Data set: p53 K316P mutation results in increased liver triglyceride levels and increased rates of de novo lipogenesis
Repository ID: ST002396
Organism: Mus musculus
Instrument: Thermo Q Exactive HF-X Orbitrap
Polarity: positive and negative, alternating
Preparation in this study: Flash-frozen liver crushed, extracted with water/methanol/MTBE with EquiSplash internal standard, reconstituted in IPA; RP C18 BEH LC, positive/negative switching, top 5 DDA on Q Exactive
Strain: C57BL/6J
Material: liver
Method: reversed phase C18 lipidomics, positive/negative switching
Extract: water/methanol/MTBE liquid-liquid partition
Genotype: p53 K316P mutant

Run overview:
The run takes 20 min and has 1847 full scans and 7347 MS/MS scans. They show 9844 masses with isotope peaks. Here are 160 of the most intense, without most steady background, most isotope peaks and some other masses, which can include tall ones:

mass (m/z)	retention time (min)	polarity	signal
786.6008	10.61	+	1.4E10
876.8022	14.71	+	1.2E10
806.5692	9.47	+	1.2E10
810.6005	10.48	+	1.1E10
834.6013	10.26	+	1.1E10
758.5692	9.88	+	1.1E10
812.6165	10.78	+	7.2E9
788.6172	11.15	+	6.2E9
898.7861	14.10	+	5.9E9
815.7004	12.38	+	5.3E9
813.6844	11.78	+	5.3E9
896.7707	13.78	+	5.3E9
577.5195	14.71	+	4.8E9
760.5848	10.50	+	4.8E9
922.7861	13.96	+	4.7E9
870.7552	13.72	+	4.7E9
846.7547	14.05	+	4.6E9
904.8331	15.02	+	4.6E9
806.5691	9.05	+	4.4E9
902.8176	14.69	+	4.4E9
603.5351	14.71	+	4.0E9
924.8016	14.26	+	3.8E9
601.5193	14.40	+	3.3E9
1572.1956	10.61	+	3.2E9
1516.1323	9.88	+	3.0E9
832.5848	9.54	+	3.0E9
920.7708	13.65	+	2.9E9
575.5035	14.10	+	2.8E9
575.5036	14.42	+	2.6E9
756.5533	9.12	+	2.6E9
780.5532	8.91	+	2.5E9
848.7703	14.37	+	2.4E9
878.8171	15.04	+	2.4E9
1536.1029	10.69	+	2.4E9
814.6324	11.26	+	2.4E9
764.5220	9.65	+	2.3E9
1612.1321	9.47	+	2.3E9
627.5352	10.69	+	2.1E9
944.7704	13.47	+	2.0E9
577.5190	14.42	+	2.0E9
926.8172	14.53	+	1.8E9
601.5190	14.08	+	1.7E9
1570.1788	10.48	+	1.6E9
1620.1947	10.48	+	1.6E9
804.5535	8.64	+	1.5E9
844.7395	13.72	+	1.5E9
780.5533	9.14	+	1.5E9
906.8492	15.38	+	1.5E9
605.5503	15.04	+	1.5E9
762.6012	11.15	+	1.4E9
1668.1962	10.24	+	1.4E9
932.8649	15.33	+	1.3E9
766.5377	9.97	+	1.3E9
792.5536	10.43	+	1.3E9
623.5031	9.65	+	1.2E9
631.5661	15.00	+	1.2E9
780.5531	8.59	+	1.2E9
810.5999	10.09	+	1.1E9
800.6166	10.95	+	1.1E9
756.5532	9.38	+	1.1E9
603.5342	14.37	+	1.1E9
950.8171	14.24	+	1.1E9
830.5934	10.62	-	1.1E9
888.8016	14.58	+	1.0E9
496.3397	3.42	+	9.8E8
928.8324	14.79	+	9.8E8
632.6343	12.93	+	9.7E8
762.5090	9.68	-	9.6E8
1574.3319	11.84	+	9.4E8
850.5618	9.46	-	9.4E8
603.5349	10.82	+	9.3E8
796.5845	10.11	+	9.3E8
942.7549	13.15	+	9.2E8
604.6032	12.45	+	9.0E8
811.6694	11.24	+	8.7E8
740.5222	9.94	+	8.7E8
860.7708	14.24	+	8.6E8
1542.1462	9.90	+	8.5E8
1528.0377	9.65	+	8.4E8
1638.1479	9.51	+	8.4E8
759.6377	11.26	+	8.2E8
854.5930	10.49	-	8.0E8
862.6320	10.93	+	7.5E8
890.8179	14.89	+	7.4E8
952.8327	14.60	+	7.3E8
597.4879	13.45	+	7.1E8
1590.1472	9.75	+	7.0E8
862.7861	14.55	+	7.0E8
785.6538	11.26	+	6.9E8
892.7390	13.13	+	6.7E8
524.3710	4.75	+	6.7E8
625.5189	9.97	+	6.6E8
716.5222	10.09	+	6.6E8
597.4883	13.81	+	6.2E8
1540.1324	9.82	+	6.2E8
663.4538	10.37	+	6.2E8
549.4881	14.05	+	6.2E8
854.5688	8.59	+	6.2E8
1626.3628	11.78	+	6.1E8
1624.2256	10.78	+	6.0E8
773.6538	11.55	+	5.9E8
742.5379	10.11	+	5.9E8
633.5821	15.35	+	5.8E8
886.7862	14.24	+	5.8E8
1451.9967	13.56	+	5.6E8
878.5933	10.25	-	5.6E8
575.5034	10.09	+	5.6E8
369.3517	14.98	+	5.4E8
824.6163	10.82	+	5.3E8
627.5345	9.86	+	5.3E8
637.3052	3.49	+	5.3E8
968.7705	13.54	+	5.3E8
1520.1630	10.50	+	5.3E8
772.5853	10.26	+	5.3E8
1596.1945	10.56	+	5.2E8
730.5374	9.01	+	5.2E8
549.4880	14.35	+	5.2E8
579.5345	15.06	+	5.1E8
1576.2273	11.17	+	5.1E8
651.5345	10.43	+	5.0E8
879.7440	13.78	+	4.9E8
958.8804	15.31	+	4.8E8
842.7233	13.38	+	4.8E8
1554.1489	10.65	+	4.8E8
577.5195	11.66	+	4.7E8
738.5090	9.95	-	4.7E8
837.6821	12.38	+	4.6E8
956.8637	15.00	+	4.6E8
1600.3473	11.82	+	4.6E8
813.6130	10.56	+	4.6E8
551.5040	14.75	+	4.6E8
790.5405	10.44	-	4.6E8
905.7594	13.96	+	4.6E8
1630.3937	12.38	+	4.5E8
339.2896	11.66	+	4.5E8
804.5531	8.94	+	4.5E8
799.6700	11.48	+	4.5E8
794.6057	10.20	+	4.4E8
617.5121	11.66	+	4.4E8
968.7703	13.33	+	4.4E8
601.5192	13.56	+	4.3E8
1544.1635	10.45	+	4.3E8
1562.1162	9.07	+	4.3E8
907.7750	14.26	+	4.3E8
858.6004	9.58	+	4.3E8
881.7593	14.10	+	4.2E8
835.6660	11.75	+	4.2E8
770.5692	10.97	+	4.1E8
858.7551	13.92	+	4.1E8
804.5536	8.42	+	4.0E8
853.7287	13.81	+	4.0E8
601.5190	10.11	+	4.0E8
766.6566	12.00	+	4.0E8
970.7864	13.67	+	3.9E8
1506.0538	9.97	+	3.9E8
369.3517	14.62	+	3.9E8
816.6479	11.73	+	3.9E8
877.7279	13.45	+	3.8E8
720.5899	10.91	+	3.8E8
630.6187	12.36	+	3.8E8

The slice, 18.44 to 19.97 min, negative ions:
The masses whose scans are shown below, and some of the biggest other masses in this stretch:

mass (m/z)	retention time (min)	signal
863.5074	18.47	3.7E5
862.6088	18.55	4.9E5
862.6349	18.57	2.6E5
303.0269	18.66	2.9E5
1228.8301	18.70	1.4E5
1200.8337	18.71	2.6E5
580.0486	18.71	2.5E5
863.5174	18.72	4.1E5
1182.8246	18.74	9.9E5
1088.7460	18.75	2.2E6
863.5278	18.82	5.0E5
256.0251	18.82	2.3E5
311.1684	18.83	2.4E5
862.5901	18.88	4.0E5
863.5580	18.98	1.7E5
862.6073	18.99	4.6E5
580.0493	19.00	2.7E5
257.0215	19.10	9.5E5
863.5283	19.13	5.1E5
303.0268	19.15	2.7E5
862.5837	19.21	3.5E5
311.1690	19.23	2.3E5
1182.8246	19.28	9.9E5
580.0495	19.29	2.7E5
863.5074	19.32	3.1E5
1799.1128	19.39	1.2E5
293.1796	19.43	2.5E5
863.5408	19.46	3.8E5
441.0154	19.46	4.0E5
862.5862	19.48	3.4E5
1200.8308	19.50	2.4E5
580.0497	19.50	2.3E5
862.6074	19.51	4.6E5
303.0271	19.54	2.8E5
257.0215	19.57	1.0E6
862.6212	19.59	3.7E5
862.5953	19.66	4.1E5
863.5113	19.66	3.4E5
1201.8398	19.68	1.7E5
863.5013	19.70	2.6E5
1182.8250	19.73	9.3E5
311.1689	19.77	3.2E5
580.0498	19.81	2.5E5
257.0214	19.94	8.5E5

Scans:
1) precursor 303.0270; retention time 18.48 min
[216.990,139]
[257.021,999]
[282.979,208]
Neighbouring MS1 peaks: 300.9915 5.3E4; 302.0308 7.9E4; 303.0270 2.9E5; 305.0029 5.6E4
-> Reads as inorganic or metal-containing ion. This scan alone may not settle the call.

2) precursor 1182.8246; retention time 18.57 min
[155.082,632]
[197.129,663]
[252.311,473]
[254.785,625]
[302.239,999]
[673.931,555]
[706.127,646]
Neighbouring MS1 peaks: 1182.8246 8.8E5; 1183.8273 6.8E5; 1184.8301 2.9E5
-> Best ion formula, uncertain: C62H108N11O11-. Another ion of the same compound would help confirm this. Much of the strong signal is not assigned to this ion.

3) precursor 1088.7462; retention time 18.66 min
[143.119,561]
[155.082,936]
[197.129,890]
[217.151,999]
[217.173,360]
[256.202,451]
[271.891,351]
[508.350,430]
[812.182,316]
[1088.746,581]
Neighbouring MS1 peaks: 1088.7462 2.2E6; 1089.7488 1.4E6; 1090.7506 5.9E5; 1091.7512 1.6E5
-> Best ion formula, uncertain: C55H98N11O11-. This scan alone may not settle the call.
Possible structures for C55H99N11O11 [M-H]- (probability):
CCC1NC(=O)CN(C)C(=O)C(C(C)C)N(C)C(=O)C(CC(C)C)N(C)C(=O)C(CC(C)C)N(C)C(=O)C(C)NC(=O)C(C)NC(=O)C(CC(C)C)N(C)C(=O)C(C(C)C)NC(=O)C(CC(C)C)N(C)C(=O)CN(C)C1=O 10%
other 90%
Fragment ions:
155.082: C5H9N5O-•
256.202: C9H22N9-
1088.746: C55H98N11O11- (precursor)

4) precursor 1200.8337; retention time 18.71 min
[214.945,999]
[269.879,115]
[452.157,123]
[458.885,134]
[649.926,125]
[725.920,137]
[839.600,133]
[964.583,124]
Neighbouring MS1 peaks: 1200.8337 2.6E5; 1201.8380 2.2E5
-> Ion C62H110N11O12-, likely [M-H]- of C62H111N11O12; structure open. Much of the strong signal is not assigned to this ion.

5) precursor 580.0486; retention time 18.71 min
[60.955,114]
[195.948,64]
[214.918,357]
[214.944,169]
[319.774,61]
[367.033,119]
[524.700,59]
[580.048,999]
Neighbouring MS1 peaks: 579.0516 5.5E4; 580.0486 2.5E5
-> Reads as inorganic or metal-containing ion.

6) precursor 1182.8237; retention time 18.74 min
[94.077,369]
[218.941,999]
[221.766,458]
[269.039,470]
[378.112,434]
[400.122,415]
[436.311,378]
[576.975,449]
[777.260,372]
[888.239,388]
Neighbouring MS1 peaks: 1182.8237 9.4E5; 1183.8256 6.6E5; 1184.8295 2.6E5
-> Best ion formula, uncertain: C62H108N11O11-. Another ion of the same compound would help confirm this. Much of the strong signal is not assigned to this ion.

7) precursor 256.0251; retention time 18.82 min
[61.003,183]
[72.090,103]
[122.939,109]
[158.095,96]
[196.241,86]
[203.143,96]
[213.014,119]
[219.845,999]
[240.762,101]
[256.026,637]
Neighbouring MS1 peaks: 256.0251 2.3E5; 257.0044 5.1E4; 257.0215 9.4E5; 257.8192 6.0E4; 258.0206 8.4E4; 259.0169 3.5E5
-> Reads as inorganic or metal-containing ion. This scan alone may not settle the call.

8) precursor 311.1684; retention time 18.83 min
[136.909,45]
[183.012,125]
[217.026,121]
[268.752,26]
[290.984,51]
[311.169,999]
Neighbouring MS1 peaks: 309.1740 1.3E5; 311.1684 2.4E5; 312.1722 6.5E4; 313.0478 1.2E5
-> Best ion formula, uncertain: C17H27O3S-.

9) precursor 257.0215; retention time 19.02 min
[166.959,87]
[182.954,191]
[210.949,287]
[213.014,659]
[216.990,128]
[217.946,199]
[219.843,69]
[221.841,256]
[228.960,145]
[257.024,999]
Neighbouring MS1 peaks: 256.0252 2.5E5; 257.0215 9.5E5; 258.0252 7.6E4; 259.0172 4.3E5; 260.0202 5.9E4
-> Likely nickel adduct ion: NiC6H16N2O3Cl-.

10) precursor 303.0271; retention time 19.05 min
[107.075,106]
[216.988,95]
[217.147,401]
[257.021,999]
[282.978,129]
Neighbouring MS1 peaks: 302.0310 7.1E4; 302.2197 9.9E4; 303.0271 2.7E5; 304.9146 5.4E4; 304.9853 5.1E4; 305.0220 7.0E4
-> Reads as inorganic or metal-containing ion. This scan alone may not settle the call.

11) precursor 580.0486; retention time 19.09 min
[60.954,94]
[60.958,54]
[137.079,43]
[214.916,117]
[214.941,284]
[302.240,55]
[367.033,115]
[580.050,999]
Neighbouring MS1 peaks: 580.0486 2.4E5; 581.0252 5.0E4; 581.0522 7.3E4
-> Reads as inorganic or metal-containing ion.

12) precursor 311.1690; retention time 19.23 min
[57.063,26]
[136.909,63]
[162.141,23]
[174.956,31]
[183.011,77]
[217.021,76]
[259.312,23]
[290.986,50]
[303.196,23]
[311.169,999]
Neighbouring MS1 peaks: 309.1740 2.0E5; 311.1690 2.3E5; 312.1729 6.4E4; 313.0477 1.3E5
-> Best ion formula, uncertain: C17H27O3S-. This scan alone may not settle the call.

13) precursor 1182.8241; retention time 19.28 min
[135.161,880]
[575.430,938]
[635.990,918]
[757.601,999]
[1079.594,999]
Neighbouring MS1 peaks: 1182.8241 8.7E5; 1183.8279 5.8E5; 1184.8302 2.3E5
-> Best ion formula, uncertain: C62H108N11O11-. Another ion of the same compound would help confirm this. Much of the strong signal is not assigned to this ion.

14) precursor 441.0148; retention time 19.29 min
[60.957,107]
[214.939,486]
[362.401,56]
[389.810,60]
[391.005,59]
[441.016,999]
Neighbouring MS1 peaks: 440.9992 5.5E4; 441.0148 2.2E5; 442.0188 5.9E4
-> Reads as inorganic or metal-containing ion.

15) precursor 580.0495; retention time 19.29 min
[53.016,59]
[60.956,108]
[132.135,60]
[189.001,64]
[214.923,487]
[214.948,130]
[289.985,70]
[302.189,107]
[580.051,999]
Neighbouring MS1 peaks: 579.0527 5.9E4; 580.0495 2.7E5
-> Reads as inorganic or metal-containing ion.

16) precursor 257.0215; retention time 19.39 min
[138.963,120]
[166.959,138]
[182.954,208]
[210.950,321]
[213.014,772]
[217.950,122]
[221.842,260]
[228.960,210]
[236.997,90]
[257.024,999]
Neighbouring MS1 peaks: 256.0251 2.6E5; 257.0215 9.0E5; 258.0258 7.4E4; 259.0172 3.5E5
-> Likely nickel adduct ion: NiC6H16N2O3Cl-.

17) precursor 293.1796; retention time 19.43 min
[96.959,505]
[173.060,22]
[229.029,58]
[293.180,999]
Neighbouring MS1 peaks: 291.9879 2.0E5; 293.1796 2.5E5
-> Best ion formula, uncertain: C14H29O4S-.

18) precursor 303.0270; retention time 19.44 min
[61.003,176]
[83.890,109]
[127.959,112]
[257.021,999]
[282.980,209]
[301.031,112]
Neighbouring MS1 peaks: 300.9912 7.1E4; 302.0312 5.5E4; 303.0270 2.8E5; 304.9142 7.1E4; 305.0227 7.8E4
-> Reads as inorganic or metal-containing ion. This scan alone may not settle the call.

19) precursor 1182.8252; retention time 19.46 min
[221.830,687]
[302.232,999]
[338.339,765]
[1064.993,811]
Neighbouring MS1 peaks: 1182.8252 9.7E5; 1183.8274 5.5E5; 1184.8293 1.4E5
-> Best ion formula, uncertain: C62H108N11O11-. Another ion of the same compound would help confirm this.

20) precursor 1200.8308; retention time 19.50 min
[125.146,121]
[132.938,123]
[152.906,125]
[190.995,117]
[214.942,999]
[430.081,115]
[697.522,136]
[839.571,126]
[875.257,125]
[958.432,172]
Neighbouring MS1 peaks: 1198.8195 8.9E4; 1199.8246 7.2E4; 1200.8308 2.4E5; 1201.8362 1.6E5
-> Best ion formula, uncertain: C62H110N11O12-. This scan alone may not settle the call. Much of the strong signal is not assigned to this ion.

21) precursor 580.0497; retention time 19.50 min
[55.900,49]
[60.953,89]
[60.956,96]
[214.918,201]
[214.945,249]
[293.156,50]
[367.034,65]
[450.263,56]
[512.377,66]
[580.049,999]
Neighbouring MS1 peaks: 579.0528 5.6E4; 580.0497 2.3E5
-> Reads as inorganic or metal-containing ion.

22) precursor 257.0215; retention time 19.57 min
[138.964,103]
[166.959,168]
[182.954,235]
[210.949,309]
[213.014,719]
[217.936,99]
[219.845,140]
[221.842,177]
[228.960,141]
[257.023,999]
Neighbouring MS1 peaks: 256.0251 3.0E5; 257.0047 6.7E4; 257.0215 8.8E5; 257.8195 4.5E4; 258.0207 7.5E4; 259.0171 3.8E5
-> Likely nickel adduct ion: NiC6H16N2O3Cl-.

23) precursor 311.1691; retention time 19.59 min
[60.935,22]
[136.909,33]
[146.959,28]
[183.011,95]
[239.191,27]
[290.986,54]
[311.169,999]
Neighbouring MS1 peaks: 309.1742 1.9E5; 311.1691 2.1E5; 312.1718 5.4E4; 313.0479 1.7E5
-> Ion C17H27O3S-, likely [M-H]- of C17H28O3S; structure open.

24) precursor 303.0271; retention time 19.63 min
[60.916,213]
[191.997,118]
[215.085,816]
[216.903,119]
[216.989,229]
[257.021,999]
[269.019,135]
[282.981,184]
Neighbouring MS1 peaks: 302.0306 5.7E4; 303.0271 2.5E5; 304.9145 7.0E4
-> Reads as inorganic or metal-containing ion. This scan alone may not settle the call.

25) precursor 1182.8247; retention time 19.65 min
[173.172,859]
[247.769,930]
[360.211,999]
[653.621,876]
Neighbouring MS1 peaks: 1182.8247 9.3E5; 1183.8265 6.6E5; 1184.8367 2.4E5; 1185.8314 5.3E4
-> Best ion formula, uncertain: C62H108N11O11-. Another ion of the same compound would help confirm this. Much of the strong signal is not assigned to this ion.

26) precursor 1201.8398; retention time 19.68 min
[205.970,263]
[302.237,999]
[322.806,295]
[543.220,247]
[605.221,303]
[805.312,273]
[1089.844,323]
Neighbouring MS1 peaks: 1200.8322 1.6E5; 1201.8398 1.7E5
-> Best ion formula, uncertain: C62H110N11O12-. What was isolated is the M+1 isotope of that ion.

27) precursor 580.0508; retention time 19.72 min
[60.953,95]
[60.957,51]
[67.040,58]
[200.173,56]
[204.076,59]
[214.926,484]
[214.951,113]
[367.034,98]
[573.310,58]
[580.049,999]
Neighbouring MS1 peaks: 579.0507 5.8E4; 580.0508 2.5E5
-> Reads as inorganic or metal-containing ion.

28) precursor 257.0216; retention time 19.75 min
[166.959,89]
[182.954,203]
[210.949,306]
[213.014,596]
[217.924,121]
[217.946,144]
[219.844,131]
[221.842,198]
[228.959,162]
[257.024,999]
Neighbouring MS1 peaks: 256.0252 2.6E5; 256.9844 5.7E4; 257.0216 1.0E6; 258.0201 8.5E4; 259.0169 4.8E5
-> Likely nickel adduct ion: NiC6H16N2O3Cl-.

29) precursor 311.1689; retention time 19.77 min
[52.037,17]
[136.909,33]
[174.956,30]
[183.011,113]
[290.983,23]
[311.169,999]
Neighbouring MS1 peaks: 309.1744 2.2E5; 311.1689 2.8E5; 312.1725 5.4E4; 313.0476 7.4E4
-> Best ion formula, uncertain: C17H27O3S-.

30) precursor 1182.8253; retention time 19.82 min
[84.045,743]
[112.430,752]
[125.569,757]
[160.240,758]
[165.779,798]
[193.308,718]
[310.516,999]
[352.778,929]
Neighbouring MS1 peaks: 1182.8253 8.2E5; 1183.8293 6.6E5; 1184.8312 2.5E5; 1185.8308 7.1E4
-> Best ion formula, uncertain: C62H108N11O11-. Another ion of the same compound would help confirm this. Much of the strong signal is not assigned to this ion.

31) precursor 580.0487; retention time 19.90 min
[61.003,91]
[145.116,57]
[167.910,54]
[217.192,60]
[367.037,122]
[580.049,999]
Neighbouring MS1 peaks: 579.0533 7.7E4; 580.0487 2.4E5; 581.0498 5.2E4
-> Reads as inorganic or metal-containing ion. This scan alone may not settle the call.

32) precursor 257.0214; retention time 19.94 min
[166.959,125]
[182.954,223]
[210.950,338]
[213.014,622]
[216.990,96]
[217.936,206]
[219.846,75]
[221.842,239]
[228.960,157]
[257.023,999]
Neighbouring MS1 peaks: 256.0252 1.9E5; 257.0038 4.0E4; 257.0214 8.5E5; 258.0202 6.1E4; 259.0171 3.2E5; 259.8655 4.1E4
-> Likely nickel adduct ion: NiC6H16N2O3Cl-.

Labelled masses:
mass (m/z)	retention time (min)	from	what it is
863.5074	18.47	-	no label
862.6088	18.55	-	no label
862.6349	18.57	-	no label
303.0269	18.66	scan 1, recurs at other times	probably an inorganic or metal-containing ion (perhaps background, or a peak's tail)
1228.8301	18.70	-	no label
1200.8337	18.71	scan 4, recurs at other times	probably C62H111N11O12 [M-H]- (the spectrum may be mixed) (perhaps background, or a peak's tail)
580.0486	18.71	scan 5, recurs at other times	probably an inorganic or metal-containing ion (perhaps background, or a peak's tail)
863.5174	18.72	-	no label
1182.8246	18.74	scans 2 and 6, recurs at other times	tentatively C62H108N11O11- (the spectrum may be mixed) (perhaps background, or a peak's tail)
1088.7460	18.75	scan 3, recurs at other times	tentatively C55H98N11O11- (perhaps background, or a peak's tail)
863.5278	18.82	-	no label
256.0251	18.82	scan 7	probably an inorganic or metal-containing ion
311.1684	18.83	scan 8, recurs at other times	tentatively C17H27O3S- (perhaps background, or a peak's tail)
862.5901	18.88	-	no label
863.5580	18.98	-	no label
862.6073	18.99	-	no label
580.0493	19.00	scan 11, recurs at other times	probably an inorganic or metal-containing ion (perhaps background, or a peak's tail)
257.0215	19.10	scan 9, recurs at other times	probably a nickel adduct ion (perhaps background, or a peak's tail)
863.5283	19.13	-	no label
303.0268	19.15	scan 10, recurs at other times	probably an inorganic or metal-containing ion (perhaps background, or a peak's tail)
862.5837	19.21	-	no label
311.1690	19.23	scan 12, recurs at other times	tentatively C17H27O3S- (perhaps background, or a peak's tail)
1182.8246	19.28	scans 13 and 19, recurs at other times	tentatively C62H108N11O11- (the spectrum may be mixed) (perhaps background, or a peak's tail)
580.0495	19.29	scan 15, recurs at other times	probably an inorganic or metal-containing ion (perhaps background, or a peak's tail)
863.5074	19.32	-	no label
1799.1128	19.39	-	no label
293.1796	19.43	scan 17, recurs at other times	tentatively C14H29O4S- (perhaps background, or a peak's tail)
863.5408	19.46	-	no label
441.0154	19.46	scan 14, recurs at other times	probably an inorganic or metal-containing ion (perhaps background, or a peak's tail)
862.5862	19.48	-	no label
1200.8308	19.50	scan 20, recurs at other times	tentatively C62H110N11O12- (the spectrum may be mixed) (perhaps background, or a peak's tail)
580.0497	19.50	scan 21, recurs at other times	probably an inorganic or metal-containing ion (perhaps background, or a peak's tail)
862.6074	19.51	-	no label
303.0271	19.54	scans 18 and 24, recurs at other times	probably an inorganic or metal-containing ion (perhaps background, or a peak's tail)
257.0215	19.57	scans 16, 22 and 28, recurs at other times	probably a nickel adduct ion (perhaps background, or a peak's tail)
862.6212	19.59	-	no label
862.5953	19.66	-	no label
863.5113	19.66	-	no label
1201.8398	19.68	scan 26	perhaps an isotope peak of C62H110N11O12-
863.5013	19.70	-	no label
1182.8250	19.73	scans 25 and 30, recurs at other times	tentatively C62H108N11O11- (the spectrum may be mixed) (perhaps background, or a peak's tail)
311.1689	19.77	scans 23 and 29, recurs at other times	probably C17H28O3S [M-H]- (perhaps background, or a peak's tail)
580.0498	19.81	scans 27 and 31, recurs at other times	probably an inorganic or metal-containing ion (perhaps background, or a peak's tail)
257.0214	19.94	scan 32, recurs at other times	probably a nickel adduct ion (perhaps background, or a peak's tail)